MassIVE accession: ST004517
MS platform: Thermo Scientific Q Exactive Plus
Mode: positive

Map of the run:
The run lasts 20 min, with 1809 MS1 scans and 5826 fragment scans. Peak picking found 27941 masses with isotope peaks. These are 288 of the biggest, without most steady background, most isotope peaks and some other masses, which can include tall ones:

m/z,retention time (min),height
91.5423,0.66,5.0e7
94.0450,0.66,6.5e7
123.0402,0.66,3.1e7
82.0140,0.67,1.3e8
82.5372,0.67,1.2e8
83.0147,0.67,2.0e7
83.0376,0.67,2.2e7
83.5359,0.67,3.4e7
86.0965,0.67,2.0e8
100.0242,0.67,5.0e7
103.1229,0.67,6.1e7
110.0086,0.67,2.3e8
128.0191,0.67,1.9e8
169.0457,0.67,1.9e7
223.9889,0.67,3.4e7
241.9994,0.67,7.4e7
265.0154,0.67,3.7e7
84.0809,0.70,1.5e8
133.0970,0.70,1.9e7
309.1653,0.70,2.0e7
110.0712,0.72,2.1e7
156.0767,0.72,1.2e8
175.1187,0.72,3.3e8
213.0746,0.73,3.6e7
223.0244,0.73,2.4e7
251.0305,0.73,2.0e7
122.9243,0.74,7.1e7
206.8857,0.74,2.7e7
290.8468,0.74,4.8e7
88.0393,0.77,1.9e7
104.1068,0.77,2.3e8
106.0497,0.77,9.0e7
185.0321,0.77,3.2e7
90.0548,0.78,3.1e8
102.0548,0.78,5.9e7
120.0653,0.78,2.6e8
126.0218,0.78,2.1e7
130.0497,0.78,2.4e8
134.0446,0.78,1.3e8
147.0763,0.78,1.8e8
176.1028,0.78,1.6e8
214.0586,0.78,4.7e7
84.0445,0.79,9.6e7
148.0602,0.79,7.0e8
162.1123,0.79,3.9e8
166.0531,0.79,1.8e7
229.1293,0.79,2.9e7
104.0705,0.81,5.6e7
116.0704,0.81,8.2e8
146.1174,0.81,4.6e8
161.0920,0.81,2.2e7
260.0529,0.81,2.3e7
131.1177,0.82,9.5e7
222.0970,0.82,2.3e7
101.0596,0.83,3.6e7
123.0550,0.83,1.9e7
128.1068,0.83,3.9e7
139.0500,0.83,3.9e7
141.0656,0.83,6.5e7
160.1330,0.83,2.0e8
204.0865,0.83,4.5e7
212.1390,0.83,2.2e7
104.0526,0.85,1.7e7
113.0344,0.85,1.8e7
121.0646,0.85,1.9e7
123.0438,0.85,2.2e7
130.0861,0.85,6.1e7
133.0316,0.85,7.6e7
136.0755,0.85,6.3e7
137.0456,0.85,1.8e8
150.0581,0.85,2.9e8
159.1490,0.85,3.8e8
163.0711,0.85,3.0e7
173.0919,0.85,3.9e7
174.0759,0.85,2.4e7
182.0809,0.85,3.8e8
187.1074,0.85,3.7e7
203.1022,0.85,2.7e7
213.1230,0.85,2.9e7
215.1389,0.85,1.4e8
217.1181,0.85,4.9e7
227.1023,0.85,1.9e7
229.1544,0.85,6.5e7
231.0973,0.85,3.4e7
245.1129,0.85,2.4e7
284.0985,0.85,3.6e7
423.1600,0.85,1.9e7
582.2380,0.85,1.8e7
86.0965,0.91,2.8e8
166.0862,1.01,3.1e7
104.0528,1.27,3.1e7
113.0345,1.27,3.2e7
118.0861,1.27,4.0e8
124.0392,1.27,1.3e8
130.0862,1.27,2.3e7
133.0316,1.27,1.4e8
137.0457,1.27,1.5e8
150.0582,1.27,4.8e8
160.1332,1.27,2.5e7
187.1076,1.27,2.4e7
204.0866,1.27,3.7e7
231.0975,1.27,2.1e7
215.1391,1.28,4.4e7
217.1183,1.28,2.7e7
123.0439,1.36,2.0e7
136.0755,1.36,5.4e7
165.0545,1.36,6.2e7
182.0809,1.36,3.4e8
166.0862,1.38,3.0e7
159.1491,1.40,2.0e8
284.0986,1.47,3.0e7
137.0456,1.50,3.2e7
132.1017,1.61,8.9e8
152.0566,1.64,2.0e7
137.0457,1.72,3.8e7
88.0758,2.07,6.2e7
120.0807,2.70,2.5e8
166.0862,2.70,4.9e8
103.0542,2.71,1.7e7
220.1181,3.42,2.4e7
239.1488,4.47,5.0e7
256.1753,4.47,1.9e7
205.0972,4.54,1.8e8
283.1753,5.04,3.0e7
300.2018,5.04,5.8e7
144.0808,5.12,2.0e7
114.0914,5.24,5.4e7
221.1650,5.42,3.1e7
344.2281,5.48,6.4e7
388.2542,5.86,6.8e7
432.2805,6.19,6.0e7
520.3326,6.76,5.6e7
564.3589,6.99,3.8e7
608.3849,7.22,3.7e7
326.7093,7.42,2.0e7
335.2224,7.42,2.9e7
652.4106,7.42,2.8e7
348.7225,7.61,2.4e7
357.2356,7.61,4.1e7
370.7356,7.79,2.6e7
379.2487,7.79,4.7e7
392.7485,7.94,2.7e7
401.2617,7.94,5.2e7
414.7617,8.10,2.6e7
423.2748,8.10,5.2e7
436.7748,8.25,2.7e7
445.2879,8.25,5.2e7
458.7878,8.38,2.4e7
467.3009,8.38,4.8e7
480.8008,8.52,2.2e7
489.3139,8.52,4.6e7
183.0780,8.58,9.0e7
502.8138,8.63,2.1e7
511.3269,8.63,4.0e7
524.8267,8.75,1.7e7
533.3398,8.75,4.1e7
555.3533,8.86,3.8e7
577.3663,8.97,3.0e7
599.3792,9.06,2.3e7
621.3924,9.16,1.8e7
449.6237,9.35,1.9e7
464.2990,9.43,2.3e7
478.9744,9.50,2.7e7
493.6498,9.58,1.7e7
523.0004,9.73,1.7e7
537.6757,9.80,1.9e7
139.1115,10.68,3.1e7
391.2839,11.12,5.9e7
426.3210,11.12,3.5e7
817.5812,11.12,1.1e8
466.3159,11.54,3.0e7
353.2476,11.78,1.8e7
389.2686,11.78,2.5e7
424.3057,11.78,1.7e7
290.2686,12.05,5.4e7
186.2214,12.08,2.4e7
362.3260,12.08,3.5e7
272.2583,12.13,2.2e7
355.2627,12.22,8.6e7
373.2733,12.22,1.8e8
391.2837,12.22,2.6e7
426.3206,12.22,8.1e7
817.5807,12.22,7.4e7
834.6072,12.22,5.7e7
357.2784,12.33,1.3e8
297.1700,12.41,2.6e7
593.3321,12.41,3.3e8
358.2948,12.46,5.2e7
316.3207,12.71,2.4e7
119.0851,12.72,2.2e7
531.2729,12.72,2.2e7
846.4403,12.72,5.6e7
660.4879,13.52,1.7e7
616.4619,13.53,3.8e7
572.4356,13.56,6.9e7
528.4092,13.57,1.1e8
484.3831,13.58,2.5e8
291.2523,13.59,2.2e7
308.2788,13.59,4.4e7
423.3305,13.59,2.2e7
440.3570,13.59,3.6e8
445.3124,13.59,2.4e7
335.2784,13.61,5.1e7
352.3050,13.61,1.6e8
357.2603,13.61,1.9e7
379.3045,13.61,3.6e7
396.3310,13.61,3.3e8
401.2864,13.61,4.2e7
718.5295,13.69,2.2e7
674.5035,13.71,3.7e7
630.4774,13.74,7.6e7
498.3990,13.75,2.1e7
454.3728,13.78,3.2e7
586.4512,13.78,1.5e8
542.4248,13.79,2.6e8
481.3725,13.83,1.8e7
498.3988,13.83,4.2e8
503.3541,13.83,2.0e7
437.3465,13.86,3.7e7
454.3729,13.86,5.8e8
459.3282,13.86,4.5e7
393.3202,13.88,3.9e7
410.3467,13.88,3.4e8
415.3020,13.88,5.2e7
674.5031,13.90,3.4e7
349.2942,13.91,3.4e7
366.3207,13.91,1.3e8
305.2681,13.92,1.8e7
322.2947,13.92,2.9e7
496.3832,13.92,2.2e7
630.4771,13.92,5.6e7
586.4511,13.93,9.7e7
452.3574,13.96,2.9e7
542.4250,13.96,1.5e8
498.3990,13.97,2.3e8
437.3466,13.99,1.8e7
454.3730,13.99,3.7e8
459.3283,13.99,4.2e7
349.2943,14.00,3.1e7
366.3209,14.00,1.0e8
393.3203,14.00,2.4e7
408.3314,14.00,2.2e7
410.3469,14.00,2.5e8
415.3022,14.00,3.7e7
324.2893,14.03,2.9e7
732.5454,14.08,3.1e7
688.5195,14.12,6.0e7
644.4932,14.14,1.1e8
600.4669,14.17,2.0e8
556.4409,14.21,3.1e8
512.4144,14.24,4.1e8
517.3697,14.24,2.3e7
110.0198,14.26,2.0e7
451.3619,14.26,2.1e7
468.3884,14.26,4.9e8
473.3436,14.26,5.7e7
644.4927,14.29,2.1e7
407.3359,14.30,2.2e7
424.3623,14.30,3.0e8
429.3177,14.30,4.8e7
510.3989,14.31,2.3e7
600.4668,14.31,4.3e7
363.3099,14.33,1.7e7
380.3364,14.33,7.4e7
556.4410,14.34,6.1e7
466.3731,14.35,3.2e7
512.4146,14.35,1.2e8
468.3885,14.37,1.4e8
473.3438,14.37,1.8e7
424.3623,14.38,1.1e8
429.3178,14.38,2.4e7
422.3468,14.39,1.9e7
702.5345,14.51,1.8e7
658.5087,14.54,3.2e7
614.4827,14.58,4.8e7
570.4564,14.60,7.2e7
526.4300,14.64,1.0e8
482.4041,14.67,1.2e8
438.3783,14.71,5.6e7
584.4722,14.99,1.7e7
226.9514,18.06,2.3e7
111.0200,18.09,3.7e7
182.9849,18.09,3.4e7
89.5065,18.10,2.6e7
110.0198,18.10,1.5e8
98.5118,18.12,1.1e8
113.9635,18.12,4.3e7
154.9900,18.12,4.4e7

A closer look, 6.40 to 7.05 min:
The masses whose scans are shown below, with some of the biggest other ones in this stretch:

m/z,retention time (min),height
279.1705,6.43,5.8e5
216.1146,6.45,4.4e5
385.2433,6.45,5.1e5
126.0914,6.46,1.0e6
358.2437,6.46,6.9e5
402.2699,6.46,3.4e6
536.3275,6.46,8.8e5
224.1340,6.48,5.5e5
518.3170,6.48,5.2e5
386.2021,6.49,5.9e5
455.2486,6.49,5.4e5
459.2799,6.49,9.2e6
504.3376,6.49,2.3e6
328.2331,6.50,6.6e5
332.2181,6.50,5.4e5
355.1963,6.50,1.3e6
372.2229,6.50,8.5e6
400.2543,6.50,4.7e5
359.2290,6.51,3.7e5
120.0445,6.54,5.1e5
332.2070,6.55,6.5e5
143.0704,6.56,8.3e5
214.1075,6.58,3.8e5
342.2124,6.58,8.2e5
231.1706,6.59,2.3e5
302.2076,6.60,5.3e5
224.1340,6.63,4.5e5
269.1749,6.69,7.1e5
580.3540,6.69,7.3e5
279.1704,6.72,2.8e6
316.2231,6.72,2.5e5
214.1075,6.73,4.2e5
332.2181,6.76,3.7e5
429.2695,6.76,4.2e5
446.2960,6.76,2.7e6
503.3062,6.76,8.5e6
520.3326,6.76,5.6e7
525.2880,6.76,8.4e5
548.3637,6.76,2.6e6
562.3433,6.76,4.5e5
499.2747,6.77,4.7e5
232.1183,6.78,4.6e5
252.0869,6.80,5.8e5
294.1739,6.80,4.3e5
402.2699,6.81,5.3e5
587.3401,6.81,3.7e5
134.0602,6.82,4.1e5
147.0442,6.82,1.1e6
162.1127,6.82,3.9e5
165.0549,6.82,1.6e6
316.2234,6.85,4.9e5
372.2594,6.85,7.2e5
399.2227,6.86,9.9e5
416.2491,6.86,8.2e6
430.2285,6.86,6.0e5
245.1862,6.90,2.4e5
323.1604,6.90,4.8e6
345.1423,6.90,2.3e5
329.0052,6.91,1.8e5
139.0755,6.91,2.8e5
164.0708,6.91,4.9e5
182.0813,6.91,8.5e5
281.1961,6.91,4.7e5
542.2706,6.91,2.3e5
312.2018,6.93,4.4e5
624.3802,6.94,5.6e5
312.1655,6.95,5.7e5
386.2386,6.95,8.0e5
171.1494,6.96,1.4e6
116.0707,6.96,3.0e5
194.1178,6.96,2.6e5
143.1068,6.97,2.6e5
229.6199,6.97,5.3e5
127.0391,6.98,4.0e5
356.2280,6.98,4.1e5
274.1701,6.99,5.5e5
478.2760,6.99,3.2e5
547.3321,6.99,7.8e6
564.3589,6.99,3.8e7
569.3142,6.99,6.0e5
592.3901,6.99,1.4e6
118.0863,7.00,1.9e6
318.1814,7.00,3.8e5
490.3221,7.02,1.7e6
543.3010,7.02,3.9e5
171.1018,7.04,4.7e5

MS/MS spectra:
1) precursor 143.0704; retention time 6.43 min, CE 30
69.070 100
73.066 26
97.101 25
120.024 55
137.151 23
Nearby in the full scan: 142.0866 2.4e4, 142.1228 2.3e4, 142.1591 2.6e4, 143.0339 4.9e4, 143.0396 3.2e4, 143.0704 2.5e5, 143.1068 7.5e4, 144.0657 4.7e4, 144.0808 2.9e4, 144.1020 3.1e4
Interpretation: The ion is C7H11O3+. (p = 1.00).
Fragment ions: 73.066 = C4H9O+ (loss of C3H2O2); 69.070 = C5H9+ (loss of C2H2O3)

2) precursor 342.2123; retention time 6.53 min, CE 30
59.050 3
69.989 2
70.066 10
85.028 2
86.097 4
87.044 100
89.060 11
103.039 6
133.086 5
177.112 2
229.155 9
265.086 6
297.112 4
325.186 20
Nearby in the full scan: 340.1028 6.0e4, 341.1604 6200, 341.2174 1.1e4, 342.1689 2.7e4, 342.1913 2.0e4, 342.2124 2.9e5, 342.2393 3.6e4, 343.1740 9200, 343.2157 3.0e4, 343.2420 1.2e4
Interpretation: Likely formula C14H28O8 ([M+NH4]+, ion C14H32NO8+). (p = 0.95).
Fragment ions: 325.186 = C14H29O8+ (loss of NH3); 103.039 = C4H7O3+; 89.060 = C4H9O2+; 87.044 = C4H7O2+
Possible structures for C14H28O8 [M+NH4]+ (probability): COCCOCCOCCOCCOCCOCC(=O)OC, p=19%; formylmethyl hexaethylene glycol, O=CCOCCOCCOCCOCCOCCOCCO, p=4%; COC(=O)CCOCCOCCOCCOCCOCCO, p=4%; none of these, p=73%

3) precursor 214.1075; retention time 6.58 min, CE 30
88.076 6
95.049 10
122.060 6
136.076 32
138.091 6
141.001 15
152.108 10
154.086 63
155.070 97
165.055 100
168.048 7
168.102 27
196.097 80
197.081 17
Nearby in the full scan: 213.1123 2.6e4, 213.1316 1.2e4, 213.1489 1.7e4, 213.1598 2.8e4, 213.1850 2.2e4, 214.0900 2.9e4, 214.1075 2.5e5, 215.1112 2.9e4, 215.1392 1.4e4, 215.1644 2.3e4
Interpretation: Likely formula C10H15NO4 ([M+H]+, ion C10H16NO4+). (p = 0.71).
Fragment ions: 197.081 = C10H13O4+ (loss of NH3); 196.097 = C10H14NO3+ (loss of H2O); 168.102 = C9H14NO2+ (loss of CH2O2); 165.055 = C9H9O3+; 155.070 = C8H11O3+ (loss of C2H5NO); 154.086 = C8H12NO2+ (loss of C2H4O2); 152.108 = C9H14NO+ (loss of CH2O3); 138.091 = C8H12NO+ (loss of C2H4O3); 136.076 = C8H10NO+ (loss of C2H6O3); 122.060 = C7H8NO+ (loss of C3H8O3); 95.049 = C6H7O+; 88.076 = C4H10NO+

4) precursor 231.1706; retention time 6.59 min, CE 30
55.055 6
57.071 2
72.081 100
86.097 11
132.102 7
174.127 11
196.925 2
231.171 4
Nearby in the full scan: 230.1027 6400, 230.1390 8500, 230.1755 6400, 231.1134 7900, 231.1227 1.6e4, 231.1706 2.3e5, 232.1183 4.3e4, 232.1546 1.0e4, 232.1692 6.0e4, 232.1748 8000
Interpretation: Likely formula C11H22N2O3 ([M+H]+, ion C11H23N2O3+). (p = 0.98). Class: Carboxylic acids and derivatives.
Fragment ions: 231.171 = C11H23N2O3+ (precursor); 132.102 = C6H14NO2+ (loss of C5H9NO); 86.097 = C5H12N+; 72.081 = C4H10N+; 55.055 = C4H7+
Possible structures for C11H22N2O3 [M+H]+ (probability): Valylleucine, CC(C)CC(NC(=O)C(N)C(C)C)C(=O)O, p=8%; ValylIsoleucine, CCC(C)C(NC(=O)C(N)C(C)C)C(=O)O, p=5%; none of these, p=87%

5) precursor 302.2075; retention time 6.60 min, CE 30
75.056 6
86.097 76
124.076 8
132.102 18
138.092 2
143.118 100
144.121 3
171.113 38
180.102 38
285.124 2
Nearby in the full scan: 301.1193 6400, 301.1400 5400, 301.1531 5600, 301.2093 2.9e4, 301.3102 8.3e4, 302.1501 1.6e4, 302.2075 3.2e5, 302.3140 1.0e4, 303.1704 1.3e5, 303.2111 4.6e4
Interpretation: Likely formula C14H27N3O4 ([M+H]+, ion C14H28N3O4+). (p = 0.97).
Fragment ions: 171.113 = C8H15N2O2+; 143.118 = C7H15N2O+; 132.102 = C6H14NO2+; 124.076 = C7H10NO+; 86.097 = C5H12N+; 75.056 = C2H7N2O+
Possible structures for C14H27N3O4 [M+H]+ (probability): Gly-Ile-Ile, CCC(C)C(NC(=O)C(NC(=O)CN)C(C)CC)C(=O)O, p=17%; Gly-Leu-Ile, CCC(C)C(NC(=O)C(CC(C)C)NC(=O)CN)C(=O)O, p=5%; Gly-Ile-Leu, CCC(C)C(NC(=O)CN)C(=O)NC(CC(C)C)C(=O)O, p=4%; none of these, p=74%

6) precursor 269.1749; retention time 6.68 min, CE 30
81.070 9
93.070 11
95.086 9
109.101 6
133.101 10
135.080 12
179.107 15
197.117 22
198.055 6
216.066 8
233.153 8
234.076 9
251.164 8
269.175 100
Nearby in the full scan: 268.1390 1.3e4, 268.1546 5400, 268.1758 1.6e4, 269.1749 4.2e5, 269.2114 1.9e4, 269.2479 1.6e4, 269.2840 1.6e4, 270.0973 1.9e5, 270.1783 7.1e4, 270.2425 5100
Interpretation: The ion is C15H25O4+. (p = 1.00).
Fragment ions: 269.175 = C15H25O4+ (precursor); 251.164 = C15H23O3+ (loss of H2O); 233.153 = C15H21O2+ (loss of 2 H2O); 197.117 = C11H17O3+ (loss of C4H8O); 179.107 = C11H15O2+ (loss of C4H10O2); 135.080 = C9H11O+; 109.101 = C8H13+; 95.086 = C7H11+; 93.070 = C7H9+; 81.070 = C6H9+

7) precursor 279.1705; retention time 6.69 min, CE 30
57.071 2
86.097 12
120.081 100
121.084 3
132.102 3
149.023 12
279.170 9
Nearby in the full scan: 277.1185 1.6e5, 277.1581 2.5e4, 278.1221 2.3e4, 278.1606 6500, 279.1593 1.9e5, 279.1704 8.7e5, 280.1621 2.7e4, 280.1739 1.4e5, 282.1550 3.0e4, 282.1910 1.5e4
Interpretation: [M+H]+, C15H22N2O3, CC(C)CC(NC(=O)C(N)Cc1ccccc1)C(=O)O, H-Phe-Leu-OH [level 2] Could also be Phenylalanylisoleucine (CCC(C)C(NC(=O)C(N)Cc1ccccc1)C(=O)O). Belongs to Carboxylic acids and derivatives.
Fragment ions: 279.170 = C15H23N2O3+ (precursor); 132.102 = C6H14NO2+; 120.081 = C8H10N+; 86.097 = C5H12N+

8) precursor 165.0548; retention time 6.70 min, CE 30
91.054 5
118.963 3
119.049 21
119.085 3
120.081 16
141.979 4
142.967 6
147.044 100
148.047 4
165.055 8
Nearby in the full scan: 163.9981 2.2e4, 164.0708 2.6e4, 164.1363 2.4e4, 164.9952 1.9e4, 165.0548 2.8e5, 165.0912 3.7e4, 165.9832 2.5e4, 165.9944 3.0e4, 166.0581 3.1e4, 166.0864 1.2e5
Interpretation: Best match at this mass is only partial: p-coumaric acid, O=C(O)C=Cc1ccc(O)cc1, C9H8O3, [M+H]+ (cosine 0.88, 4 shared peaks). Ranked ion formulas (unconfirmed): C9H9O3+ 0.97. Top candidate: [M+H]+ of C9H8O3. Assuming C9H9O3+: peaks explained: 147.044 C9H7O2+, 119.049 C8H7O+, 91.054 C7H7+. Neutral losses: H2O to 147.044, CH2O2 to 119.049.

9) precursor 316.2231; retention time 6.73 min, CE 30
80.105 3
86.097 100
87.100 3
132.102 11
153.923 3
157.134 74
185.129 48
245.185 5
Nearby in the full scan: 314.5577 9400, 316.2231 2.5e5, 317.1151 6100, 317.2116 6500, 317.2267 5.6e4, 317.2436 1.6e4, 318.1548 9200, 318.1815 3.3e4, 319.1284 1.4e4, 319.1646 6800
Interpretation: Likely formula C15H29N3O4 ([M+H]+, ion C15H30N3O4+). (p = 0.99).
Fragment ions: 185.129 = C9H17N2O2+; 157.134 = C8H17N2O+; 132.102 = C6H14NO2+; 86.097 = C5H12N+
Possible structures for C15H29N3O4 [M+H]+ (probability): Ala-Ile-Ile, CCC(C)C(NC(=O)C(NC(=O)C(C)N)C(C)CC)C(=O)O, p=8%; Ala-Ile-Leu, CCC(C)C(NC(=O)C(C)N)C(=O)NC(CC(C)C)C(=O)O, p=6%; Ala-Leu-Ile, CCC(C)C(NC(=O)C(CC(C)C)NC(=O)C(C)N)C(=O)O, p=5%; Ala-Leu-Leu, CC(C)CC(NC(=O)C(CC(C)C)NC(=O)C(C)N)C(=O)O, p=3%; none of these, p=78%

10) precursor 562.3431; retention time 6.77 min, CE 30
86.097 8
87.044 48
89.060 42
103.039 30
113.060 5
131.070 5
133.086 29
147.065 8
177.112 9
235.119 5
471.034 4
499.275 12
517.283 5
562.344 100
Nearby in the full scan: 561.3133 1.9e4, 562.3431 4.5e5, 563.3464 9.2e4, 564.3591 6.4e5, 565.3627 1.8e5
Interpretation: Likely formula C24H48O13 ([M+NH4]+, ion C24H52NO13+). (p = 0.89).
Fragment ions: 562.344 = C24H52NO13+ (precursor); 517.283 = C22H45O13+ (loss of C2H7N); 499.275 = C22H43O12+; 177.112 = C8H17O4+; 147.065 = C6H11O4+; 131.070 = C6H11O3+; 113.060 = C6H9O2+; 103.039 = C4H7O3+; 89.060 = C4H9O2+; 87.044 = C4H7O2+
Possible structures for C24H48O13 [M+NH4]+ (probability): COC(=O)CCOCCOCCOCCOCCOCCOCCOCCOCCOCCOCCO, p=22%; O=C(O)CCCOCCOCCOCCOCCOCCOCCOCCOCCOCCOCCO (in silico), p=4%; none of these, p=74%

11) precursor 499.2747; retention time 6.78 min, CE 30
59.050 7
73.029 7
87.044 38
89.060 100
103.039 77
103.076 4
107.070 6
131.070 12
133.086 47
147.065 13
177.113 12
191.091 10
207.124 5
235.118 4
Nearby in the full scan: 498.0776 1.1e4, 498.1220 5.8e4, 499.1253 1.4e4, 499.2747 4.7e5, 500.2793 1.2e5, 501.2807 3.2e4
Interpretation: Elutes with scan 10, which has this ion among its fragments, so it may be a piece formed before the scan. Without that clue: The ion is C22H43O12+. (p = 0.98).
Fragment ions: 235.118 = C10H19O6+; 207.124 = C9H19O5+; 191.091 = C8H15O5+; 177.113 = C8H17O4+; 147.065 = C6H11O4+; 131.070 = C6H11O3+; 107.070 = C4H11O3+; 103.039 = C4H7O3+; 89.060 = C4H9O2+; 87.044 = C4H7O2+; 73.029 = C3H5O2+; 59.050 = C3H7O+

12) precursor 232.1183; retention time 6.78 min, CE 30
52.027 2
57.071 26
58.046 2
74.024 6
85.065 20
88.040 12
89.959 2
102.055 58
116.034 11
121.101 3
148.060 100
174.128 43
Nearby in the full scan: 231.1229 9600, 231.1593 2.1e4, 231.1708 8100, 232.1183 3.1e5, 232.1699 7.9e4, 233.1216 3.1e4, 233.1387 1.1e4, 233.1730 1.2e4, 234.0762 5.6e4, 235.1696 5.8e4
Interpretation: Likely formula C10H17NO5 ([M+H]+, ion C10H18NO5+). (p = 0.96). Class: Carboxylic acids and derivatives.
Fragment ions: 148.060 = C5H10NO4+ (loss of C5H8O); 116.034 = C4H6NO3+; 102.055 = C4H8NO2+; 88.040 = C3H6NO2+; 85.065 = C5H9O+; 74.024 = C2H4NO2+; 57.071 = C4H9+

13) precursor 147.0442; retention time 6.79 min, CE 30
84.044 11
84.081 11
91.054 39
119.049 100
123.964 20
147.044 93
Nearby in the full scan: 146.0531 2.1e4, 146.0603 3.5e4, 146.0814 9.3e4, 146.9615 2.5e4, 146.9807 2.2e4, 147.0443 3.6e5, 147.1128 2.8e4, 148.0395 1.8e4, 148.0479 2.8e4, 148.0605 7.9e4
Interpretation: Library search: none. Formula: undetermined. Neutral losses: CO to 119.049. Fragments with one fitting formula: 91.054 C7H7+, 84.081 C5H10N+, 84.044 C4H6NO+. Commonly read as 91.054 (benzyl or tropylium), though other structures fit.

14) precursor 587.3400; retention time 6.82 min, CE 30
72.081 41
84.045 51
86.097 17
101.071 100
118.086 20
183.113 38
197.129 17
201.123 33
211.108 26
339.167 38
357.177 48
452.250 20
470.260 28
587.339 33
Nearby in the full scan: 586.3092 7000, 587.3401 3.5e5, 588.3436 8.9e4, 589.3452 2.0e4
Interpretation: Likely formula C26H46N6O9 ([M+H]+, ion C26H47N6O9+). (p = 0.95). Class: Carboxylic acids and derivatives.
Fragment ions: 587.339 = C26H47N6O9+ (precursor); 470.260 = C21H36N5O7+; 452.250 = C21H34N5O6+; 357.177 = C15H25N4O6+; 339.167 = C15H23N4O5+; 211.108 = C10H15N2O3+; 201.123 = C9H17N2O3+; 197.129 = C10H17N2O2+; 183.113 = C9H15N2O2+; 118.086 = C5H12NO2+; 101.071 = C4H9N2O+; 86.097 = C5H12N+; 84.045 = C4H6NO+; 72.081 = C4H10N+

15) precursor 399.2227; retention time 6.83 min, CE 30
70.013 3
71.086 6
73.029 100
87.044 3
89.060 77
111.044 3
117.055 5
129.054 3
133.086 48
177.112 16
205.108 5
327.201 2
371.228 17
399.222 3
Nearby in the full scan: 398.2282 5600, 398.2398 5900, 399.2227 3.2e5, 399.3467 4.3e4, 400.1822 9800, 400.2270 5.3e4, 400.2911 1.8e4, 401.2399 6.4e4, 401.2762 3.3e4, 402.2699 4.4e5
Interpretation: Likely formula C17H34O10 ([M+H]+, ion C17H35O10+). (p = 0.92).
Fragment ions: 399.222 = C17H35O10+ (precursor); 371.228 = C16H35O9+ (loss of CO); 205.108 = C9H17O5+; 177.112 = C8H17O4+; 117.055 = C5H9O3+; 89.060 = C4H9O2+; 73.029 = C3H5O2+; 71.086 = C5H11+
Possible structures for C17H34O10 [M+H]+ (probability): O=COCCOCCOCCOCCOCCOCCOCCOCCO (in silico), p=17%; O=C(O)CCOCCOCCOCCOCCOCCOCCOCCO, p=15%; none of these, p=68%

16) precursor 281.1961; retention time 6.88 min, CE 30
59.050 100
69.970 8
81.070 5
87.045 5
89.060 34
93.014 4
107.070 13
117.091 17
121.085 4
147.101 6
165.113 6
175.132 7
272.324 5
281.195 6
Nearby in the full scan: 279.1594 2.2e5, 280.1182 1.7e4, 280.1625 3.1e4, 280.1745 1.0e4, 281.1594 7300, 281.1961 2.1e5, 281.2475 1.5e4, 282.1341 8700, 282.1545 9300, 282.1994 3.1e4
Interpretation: Likely formula C13H28O6 ([M+H]+, ion C13H29O6+). (p = 0.97).
Fragment ions: 281.195 = C13H29O6+ (precursor); 175.132 = C9H19O3+; 165.113 = C7H17O4+; 147.101 = C7H15O3+; 117.091 = C6H13O2+; 107.070 = C4H11O3+; 89.060 = C4H9O2+; 87.045 = C4H7O2+; 81.070 = C6H9+; 59.050 = C3H7O+
Possible structures for C13H28O6 [M+H]+ (probability): COCC(O)COC(C)COC(C)COC(C)CO, p=35%; none of these, p=65%

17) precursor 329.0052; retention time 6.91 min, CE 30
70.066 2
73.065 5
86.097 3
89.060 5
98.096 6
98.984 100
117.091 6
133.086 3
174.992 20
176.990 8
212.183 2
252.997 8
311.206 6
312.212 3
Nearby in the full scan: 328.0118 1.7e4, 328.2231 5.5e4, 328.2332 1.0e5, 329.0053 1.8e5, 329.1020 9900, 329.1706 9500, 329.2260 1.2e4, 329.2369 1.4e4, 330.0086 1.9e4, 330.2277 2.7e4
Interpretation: Best ion formula, uncertain: C9H19Cl3O4P+. What was isolated is the M+2 isotope of that ion. (p = 0.75)

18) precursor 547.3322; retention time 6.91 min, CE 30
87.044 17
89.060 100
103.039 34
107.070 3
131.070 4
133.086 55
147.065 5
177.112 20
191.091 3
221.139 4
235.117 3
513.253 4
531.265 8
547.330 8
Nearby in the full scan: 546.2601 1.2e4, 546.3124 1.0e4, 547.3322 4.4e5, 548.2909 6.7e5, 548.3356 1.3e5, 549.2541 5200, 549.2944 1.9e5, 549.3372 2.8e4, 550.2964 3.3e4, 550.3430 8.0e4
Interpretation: [M+H]+ of C24H50O13, probably dodecaethylene glycol, OCCOCCOCCOCCOCCOCCOCCOCCOCCOCCOCCOCCO. (p = 0.81). Class: Organooxygen compounds.
Fragment ions: 547.330 = C24H51O13+ (precursor); 221.139 = C10H21O5+ (*CCOCCOCCOCCOCCO); 177.112 = C8H17O4+ (*CCOCCOCCOCCO); 147.065 = C6H11O4+; 131.070 = C6H11O3+; 103.039 = C4H7O3+; 89.060 = C4H9O2+ (*CCOCCO); 87.044 = C4H7O2+
Possible structures for C24H50O13 [M+H]+ (probability): dodecaethylene glycol, OCCOCCOCCOCCOCCOCCOCCOCCOCCOCCOCCOCCO, p=81%; none of these, p=19%

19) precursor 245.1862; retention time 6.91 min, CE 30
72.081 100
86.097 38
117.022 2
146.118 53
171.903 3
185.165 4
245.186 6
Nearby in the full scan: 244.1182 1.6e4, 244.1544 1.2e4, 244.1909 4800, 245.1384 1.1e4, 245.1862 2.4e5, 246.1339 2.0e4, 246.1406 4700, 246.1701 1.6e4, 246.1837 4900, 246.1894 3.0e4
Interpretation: Likely formula C12H24N2O3 ([M+H]+, ion C12H25N2O3+). (p = 0.99). Class: Carboxylic acids and derivatives.
Fragment ions: 245.186 = C12H25N2O3+ (precursor); 185.165 = C10H21N2O+ (loss of C2H4O2); 146.118 = C7H16NO2+ (loss of C5H9NO); 86.097 = C5H12N+; 72.081 = C4H10N+

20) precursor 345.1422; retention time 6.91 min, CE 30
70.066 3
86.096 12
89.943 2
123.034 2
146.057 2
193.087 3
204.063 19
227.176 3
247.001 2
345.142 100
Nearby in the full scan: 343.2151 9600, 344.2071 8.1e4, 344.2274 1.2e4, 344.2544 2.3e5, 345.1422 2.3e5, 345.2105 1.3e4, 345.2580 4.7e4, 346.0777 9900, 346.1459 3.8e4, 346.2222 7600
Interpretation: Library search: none. Ranked ion formulas (unconfirmed): C16H22N2NaO5+ 0.12. Fragments with one fitting formula: 86.096 C5H12N+, 70.066 C4H8N+. Commonly read as 86.096 (leucine or isoleucine immonium), though other structures fit.

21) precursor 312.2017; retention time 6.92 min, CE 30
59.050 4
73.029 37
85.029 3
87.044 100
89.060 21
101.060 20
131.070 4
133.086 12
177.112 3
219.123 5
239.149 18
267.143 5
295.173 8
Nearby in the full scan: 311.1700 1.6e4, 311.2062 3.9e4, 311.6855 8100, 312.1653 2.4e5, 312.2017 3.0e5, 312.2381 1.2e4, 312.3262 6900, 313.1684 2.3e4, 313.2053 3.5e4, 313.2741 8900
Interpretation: Best ion formula, uncertain: C13H30NO7+. (p = 0.66).
Fragment ions: 267.143 = C11H23O7+ (loss of C2H7N); 239.149 = C10H23O6+ (loss of C3H7NO); 219.123 = C10H19O5+; 101.060 = C5H9O2+; 89.060 = C4H9O2+; 87.044 = C4H7O2+; 73.029 = C3H5O2+
Possible structures for C13H26O7 [M+NH4]+ (probability): COCCOCCOCCOCCOCCC(=O)OC, p=7%; COCCOCCOCCOCCOCCOC(C)=O, p=7%; none of these, p=86%

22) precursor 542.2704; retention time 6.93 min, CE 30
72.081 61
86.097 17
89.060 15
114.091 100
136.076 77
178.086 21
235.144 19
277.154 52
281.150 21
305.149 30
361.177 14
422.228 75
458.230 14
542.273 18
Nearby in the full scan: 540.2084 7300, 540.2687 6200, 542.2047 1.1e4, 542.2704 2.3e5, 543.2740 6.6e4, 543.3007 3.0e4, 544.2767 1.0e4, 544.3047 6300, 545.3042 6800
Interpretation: Likely formula C25H39N3O10 ([M+H]+, ion C25H40N3O10+). (p = 0.89).
Fragment ions: 542.273 = C25H40N3O10+ (precursor); 458.230 = C24H32N3O6+; 422.228 = C21H32N3O6+; 361.177 = C19H25N2O5+; 305.149 = C16H21N2O4+; 281.150 = C14H21N2O4+; 277.154 = C15H21N2O3+; 235.144 = C13H19N2O2+; 178.086 = C10H12NO2+; 136.076 = C8H10NO+; 114.091 = C6H12NO+; 89.060 = C4H9O2+; 86.097 = C5H12N+; 72.081 = C4H10N+
Possible structures for C25H39N3O10 [M+H]+ (probability): CC(C)C(NC(=O)C(Cc1ccc(O)cc1)NC(=O)C(NC1OC(CO)C(O)C(O)C1O)C(C)C)C(=O)O (in silico), p=15%; none of these, p=85%

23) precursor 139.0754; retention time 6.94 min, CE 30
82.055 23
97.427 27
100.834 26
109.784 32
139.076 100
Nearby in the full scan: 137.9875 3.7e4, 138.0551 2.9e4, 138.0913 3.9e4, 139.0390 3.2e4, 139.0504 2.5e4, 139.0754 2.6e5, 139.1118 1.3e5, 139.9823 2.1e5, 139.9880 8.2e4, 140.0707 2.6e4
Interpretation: Best ion formula, uncertain: C8H11O2+. This scan alone may not settle the call. Much of the strong signal is not assigned to this ion.

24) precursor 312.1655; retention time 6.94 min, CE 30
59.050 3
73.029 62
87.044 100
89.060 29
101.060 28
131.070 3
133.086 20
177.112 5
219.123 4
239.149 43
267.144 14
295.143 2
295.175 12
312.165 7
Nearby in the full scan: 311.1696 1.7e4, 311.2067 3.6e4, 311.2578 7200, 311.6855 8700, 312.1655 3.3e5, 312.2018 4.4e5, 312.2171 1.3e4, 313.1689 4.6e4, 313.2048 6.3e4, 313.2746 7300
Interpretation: Likely formula C12H22O8 ([M+NH4]+, ion C12H26NO8+). (p = 0.71) Class: Carboxylic acids and derivatives. The spectrum may be mixed.
Fragment ions: 312.165 = C12H26NO8+ (precursor); 267.144 = C11H23O7+ (loss of CH3NO); 239.149 = C10H23O6+ (loss of C2H3NO2); 219.123 = C10H19O5+ (loss of C2H7NO3); 177.112 = C8H17O4+; 101.060 = C5H9O2+; 89.060 = C4H9O2+; 87.044 = C4H7O2+; 73.029 = C3H5O2+
Possible structures for C12H22O8 [M+NH4]+ (probability): O=COCCOCCOCCOCCOCCOC=O (in silico), p=18%; none of these, p=82%

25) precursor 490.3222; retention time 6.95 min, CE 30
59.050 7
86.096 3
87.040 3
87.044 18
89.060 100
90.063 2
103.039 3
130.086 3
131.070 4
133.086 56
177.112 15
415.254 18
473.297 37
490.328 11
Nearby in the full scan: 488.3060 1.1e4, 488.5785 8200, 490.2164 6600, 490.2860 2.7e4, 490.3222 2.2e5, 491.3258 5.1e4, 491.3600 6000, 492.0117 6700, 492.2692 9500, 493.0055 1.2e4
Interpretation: Likely formula C21H44O11 ([M+NH4]+, ion C21H48NO11+). (p = 0.94). Class: Organooxygen compounds.
Fragment ions: 490.328 = C21H48NO11+ (precursor); 473.297 = C21H45O11+ (loss of NH3); 415.254 = C18H39O10+ (loss of C3H9NO); 177.112 = C8H17O4+; 131.070 = C6H11O3+; 89.060 = C4H9O2+; 87.044 = C4H7O2+; 59.050 = C3H7O+

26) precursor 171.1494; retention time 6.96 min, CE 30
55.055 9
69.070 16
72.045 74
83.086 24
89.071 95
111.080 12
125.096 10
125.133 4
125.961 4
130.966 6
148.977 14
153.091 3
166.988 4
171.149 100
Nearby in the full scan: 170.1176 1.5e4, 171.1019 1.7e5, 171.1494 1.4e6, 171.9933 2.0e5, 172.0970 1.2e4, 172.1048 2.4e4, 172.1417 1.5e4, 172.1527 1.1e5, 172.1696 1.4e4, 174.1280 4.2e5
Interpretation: Likely formula C9H18N2O ([M+H]+, ion C9H19N2O+). (p = 0.88).
Fragment ions: 171.149 = C9H19N2O+ (precursor); 125.096 = C8H13O+ (loss of CH6N2); 111.080 = C7H11O+ (loss of C2H8N2); 89.071 = C3H9N2O+ (loss of C6H10); 83.086 = C6H11+ (loss of C3H8N2O); 72.045 = C3H6NO+ (loss of C6H13N); 69.070 = C5H9+; 55.055 = C4H7+
Possible structures for C9H18N2O [M+H]+ (probability): 3-Cyclohexyl-1,1-dimethylurea, CN(C)C(=O)NC1CCCCC1, p=27%; none of these, p=73%

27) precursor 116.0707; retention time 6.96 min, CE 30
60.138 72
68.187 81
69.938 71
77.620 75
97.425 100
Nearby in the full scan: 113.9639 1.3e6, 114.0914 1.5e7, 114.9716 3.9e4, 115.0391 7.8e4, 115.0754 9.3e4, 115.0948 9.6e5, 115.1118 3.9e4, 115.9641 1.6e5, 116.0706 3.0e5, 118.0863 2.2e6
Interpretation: Best ion formula, uncertain: C5H10NO2+. This scan alone may not settle the call. Much of the strong signal is not assigned to this ion.

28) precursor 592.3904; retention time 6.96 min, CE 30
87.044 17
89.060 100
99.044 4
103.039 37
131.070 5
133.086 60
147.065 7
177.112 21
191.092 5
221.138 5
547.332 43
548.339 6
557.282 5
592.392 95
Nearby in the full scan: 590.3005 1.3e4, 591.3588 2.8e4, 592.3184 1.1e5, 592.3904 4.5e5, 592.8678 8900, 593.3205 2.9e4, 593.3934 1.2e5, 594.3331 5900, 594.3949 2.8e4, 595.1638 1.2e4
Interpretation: Likely formula C26H54O13 ([M+NH4]+, ion C26H58NO13+). (p = 0.75). Class: Organooxygen compounds.
Fragment ions: 592.392 = C26H58NO13+ (precursor); 547.332 = C24H51O13+ (loss of C2H7N); 221.138 = C10H21O5+; 191.092 = C8H15O5+; 177.112 = C8H17O4+; 147.065 = C6H11O4+; 131.070 = C6H11O3+; 103.039 = C4H7O3+; 99.044 = C5H7O2+; 89.060 = C4H9O2+; 87.044 = C4H7O2+
Possible structures for C26H54O13 [M+NH4]+ (probability): CCOCCOCCOCCOCCOCCOCCOCCOCCOCCOCCOCCOCCO, p=43%; OCCOCCOCCOCCOCCOCCCCOCCOCCOCCOCCOCCOCCO, p=5%; none of these, p=52%

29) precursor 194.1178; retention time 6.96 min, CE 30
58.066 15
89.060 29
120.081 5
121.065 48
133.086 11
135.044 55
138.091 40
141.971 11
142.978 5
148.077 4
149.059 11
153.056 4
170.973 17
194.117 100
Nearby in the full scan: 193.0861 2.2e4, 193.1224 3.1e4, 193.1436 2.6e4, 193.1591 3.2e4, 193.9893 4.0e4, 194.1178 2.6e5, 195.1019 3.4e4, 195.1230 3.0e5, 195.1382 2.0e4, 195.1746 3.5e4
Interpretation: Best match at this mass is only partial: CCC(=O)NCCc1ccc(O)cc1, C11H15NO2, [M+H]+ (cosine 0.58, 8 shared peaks). Formula: undetermined. Neutral losses: C2H7N to 149.059, C3H9N to 135.044. Fragments with one fitting formula: 138.091 C8H12NO+, 121.065 C8H9O+, 120.081 C8H10N+, 89.060 C4H9O2+, 58.066 C3H8N+. Commonly read as 89.060 (polyethylene glycol unit), though other structures fit.

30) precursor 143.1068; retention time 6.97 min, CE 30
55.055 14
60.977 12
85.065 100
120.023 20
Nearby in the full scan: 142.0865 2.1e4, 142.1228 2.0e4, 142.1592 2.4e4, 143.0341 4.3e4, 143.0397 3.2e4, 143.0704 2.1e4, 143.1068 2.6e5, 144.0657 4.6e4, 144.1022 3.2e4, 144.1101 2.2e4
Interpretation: The ion is C8H15O2+. (p = 0.96).
Fragment ions: 85.065 = C5H9O+ (loss of C3H6O); 55.055 = C4H7+ (loss of C4H8O2)

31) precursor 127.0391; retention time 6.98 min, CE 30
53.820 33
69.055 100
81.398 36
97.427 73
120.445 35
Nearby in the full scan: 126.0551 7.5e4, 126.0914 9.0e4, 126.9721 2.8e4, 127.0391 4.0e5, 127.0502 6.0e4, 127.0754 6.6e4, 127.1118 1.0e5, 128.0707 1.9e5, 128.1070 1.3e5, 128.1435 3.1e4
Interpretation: The ion is C6H7O3+. This scan alone may not settle the call. Much of the strong signal is not assigned to this ion.

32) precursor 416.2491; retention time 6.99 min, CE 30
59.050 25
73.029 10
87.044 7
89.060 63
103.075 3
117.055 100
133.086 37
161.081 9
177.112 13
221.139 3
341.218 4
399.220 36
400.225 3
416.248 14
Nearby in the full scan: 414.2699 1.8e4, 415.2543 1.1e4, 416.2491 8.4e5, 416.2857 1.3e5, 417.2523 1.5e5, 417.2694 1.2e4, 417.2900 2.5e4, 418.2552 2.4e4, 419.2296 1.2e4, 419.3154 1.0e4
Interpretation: Appears at about the same time as scan 15, and together they fit one molecule, C17H34O10, as [M+H]+ there and [M+NH4]+ here. [M+NH4]+ of C17H34O10; best candidate, uncertain: COC(=O)COCCOCCOCCOCCOCCOCCOCCO. (p = 0.68). Class: Carboxylic acids and derivatives.
Fragment ions: 416.248 = C17H38NO10+ (precursor); 177.112 = C8H17O4+; 161.081 = C7H13O4+; 117.055 = C5H9O3+; 89.060 = C4H9O2+; 87.044 = C4H7O2+; 73.029 = C3H5O2+; 59.050 = C3H7O+
Possible structures for C17H34O10 [M+NH4]+ (probability): COC(=O)COCCOCCOCCOCCOCCOCCOCCO, p=68%; O=C(O)CCOCCOCCOCCOCCOCCOCCOCCO, p=4%; none of these, p=28%

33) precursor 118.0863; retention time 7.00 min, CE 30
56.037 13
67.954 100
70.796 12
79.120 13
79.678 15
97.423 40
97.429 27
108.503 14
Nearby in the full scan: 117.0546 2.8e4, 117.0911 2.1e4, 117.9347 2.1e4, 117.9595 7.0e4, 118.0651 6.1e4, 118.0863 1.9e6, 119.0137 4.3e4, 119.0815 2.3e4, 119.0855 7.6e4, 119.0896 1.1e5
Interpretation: Best ion formula, uncertain: C5H12NO2+. This scan alone may not settle the call. Much of the strong signal is not assigned to this ion.

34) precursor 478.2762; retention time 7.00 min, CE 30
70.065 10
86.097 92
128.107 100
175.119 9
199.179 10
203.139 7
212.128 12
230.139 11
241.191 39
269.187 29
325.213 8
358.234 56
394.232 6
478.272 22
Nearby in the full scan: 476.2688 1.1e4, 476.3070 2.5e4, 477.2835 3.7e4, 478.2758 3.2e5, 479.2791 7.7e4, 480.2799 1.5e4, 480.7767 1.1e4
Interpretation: Likely formula C21H39N3O9 ([M+H]+, ion C21H40N3O9+). (p = 0.88).
Fragment ions: 478.272 = C21H40N3O9+ (precursor); 394.232 = C20H32N3O5+; 358.234 = C17H32N3O5+; 325.213 = C17H29N2O4+; 269.187 = C14H25N2O3+; 241.191 = C13H25N2O2+; 230.139 = C11H20NO4+; 212.128 = C11H18NO3+; 203.139 = C9H19N2O3+; 128.107 = C7H14NO+; 86.097 = C5H12N+; 70.065 = C4H8N+

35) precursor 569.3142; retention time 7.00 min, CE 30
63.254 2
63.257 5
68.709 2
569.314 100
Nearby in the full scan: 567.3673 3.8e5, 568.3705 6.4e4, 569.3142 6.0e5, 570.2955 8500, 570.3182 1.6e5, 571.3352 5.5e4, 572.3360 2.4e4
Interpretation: Appears at about the same time as scan 18, and the two masses fit one molecule, C24H50O13, as [M+H]+ there and [M+Na]+ here. That would make the ion C24H50NaO13+.

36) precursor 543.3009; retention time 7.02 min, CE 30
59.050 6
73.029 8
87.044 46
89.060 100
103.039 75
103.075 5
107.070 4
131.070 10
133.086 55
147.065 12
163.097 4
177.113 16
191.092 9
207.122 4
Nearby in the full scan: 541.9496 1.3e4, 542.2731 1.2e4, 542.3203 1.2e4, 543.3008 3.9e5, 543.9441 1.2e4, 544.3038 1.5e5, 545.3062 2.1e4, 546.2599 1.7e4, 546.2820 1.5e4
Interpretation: The ion is C24H47O13+. (p = 0.97).
Fragment ions: 207.122 = C9H19O5+; 191.092 = C8H15O5+; 177.113 = C8H17O4+; 163.097 = C7H15O4+; 147.065 = C6H11O4+; 131.070 = C6H11O3+; 107.070 = C4H11O3+; 103.075 = C5H11O2+; 103.039 = C4H7O3+; 89.060 = C4H9O2+; 87.044 = C4H7O2+; 73.029 = C3H5O2+; 59.050 = C3H7O+
Possible structures for C24H46O13 [M+H]+ (probability): CC(C)(C)OC(=O)COCCOCCOCCOCCOCCOCCOCCOCCOCC(=O)O, p=14%; none of these, p=86%

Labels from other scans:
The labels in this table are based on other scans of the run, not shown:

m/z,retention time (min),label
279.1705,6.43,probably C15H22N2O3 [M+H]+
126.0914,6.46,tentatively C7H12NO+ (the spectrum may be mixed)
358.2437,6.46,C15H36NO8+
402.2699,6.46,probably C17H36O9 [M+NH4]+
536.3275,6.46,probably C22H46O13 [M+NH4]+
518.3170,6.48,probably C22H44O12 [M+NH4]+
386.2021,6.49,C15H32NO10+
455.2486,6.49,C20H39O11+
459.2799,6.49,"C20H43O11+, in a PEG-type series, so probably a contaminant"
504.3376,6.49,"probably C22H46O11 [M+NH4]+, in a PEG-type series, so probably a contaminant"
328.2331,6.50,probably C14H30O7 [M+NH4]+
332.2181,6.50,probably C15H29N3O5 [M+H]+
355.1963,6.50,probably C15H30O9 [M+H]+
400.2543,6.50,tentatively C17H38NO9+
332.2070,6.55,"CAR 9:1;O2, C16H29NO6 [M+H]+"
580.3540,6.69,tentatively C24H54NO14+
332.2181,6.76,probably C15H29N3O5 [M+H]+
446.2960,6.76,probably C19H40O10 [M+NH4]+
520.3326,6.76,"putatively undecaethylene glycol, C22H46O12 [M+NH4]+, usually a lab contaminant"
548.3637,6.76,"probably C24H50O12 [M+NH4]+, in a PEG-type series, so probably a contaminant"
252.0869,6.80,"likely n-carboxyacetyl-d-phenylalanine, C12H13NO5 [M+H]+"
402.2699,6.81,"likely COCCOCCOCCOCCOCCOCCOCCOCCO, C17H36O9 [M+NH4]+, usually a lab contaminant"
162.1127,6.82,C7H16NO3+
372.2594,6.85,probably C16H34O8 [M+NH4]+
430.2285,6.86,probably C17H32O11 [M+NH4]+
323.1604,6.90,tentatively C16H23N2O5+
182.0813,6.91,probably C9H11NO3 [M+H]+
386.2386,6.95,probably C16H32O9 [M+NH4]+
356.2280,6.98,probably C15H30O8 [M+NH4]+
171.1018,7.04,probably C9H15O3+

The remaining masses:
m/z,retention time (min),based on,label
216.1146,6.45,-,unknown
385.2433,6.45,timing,probably [M+H]+ of the molecule that gives 402.2699 (C17H36O9)
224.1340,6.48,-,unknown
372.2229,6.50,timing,probably [M+NH4]+ of the molecule that gives 355.1963 (C15H30O9)
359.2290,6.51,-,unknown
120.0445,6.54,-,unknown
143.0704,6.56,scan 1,C7H11O3+
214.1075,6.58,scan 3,probably C10H15NO4 [M+H]+
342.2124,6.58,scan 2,probably C14H28O8 [M+NH4]+
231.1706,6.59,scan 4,probably C11H22N2O3 [M+H]+
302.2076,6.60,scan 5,probably C14H27N3O4 [M+H]+
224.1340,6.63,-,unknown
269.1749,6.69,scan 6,C15H25O4+
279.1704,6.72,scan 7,"putatively H-Phe-Leu-OH or an isomer, C15H22N2O3 [M+H]+"
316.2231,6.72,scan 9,probably C15H29N3O4 [M+H]+
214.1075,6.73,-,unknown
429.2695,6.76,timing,probably [M+H]+ of the molecule that gives 446.2960 (C19H40O10)
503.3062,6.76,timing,"probably [M+H]+ of the molecule that gives 520.3326 (putatively undecaethylene glycol), usually a lab contaminant"
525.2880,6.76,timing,"probably [M+Na]+ of the molecule that gives 520.3326 (putatively undecaethylene glycol), usually a lab contaminant"
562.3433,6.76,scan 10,probably C24H48O13 [M+NH4]+
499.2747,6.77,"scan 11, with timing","C22H43O12+, probably an in-source fragment of the molecule that gives 562.3433 (C24H48O13)"
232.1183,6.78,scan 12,probably C10H17NO5 [M+H]+
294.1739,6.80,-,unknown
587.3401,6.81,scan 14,probably C26H46N6O9 [M+H]+
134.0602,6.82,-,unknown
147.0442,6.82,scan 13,unknown
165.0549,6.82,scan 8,unknown
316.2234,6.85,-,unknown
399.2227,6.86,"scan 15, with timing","probably [M+H]+ of the molecule that gives 416.2491 (tentatively COC(=O)COCCOCCOCCOCCOCCOCCOCCO), usually a lab contaminant"
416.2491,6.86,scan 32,"tentatively COC(=O)COCCOCCOCCOCCOCCOCCOCCO, C17H34O10 [M+NH4]+, usually a lab contaminant"
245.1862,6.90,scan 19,probably C12H24N2O3 [M+H]+
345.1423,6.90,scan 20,unknown
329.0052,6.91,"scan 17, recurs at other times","perhaps an isotope peak of C9H19Cl3O4P+ (perhaps background, or a peak's tail)"
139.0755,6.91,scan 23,tentatively C8H11O2+ (the spectrum may be mixed)
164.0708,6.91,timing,probably [M+H-H2O]+ of the molecule that gives 182.0813 (C9H11NO3)
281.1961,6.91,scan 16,probably C13H28O6 [M+H]+
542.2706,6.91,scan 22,probably C25H39N3O10 [M+H]+
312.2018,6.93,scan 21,tentatively C13H30NO7+
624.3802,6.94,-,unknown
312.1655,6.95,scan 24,probably C12H22O8 [M+NH4]+ (the spectrum may be mixed)
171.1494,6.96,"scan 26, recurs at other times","probably C9H18N2O [M+H]+ (perhaps background, or a peak's tail)"
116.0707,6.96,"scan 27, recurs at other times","tentatively C5H10NO2+ (the spectrum may be mixed) (perhaps background, or a peak's tail)"
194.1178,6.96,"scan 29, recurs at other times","unknown (perhaps background, or a peak's tail)"
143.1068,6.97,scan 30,C8H15O2+
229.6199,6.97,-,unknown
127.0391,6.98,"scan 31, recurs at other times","probably C6H7O3+ (the spectrum may be mixed) (perhaps background, or a peak's tail)"
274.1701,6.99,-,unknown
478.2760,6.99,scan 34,probably C21H39N3O9 [M+H]+
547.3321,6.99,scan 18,"likely dodecaethylene glycol, C24H50O13 [M+H]+, usually a lab contaminant"
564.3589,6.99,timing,"probably [M+NH4]+ of the molecule that gives 547.3321 (likely dodecaethylene glycol), usually a lab contaminant"
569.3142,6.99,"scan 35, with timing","probably [M+Na]+ of the molecule that gives 547.3321 (likely dodecaethylene glycol), usually a lab contaminant"
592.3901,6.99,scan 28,probably C26H54O13 [M+NH4]+
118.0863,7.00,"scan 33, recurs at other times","tentatively C5H12NO2+ (the spectrum may be mixed) (perhaps background, or a peak's tail)"
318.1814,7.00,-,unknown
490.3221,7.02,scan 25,probably C21H44O11 [M+NH4]+
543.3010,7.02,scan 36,C24H47O13+

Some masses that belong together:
- At 6.46 min, 2 masses probably come from one molecule, C17H36O9: 402.2699 [M+NH4]+ and 385.2433 [M+H]+.
- At 6.50 min, 2 masses probably come from one molecule, C15H30O9: 355.1963 [M+H]+ and 372.2229 [M+NH4]+.
- At 6.76 min, 3 masses probably come from one molecule, putatively undecaethylene glycol (C22H46O12), usually a lab contaminant: 520.3326 [M+NH4]+, 503.3062 [M+H]+ and 525.2880 [M+Na]+.
- At 6.76 min, 2 masses probably come from one molecule, C24H48O13: 562.3433 [M+NH4]+ and 499.2747 fragment.
- At 6.76 min, 2 masses probably come from one molecule, C19H40O10: 446.2960 [M+NH4]+ and 429.2695 [M+H]+.
- At 6.86 min, 2 masses probably come from one molecule, tentatively COC(=O)COCCOCCOCCOCCOCCOCCOCCO (C17H34O10), usually a lab contaminant: 416.2491 [M+NH4]+ and 399.2227 [M+H]+.
- At 6.91 min, 2 masses probably come from one molecule, C9H11NO3: 182.0813 [M+H]+ and 164.0708 [M+H-H2O]+.
- At 6.99 min, 3 masses probably come from one molecule, likely dodecaethylene glycol (C24H50O13), usually a lab contaminant: 547.3321 [M+H]+, 569.3142 [M+Na]+ and 564.3589 [M+NH4]+.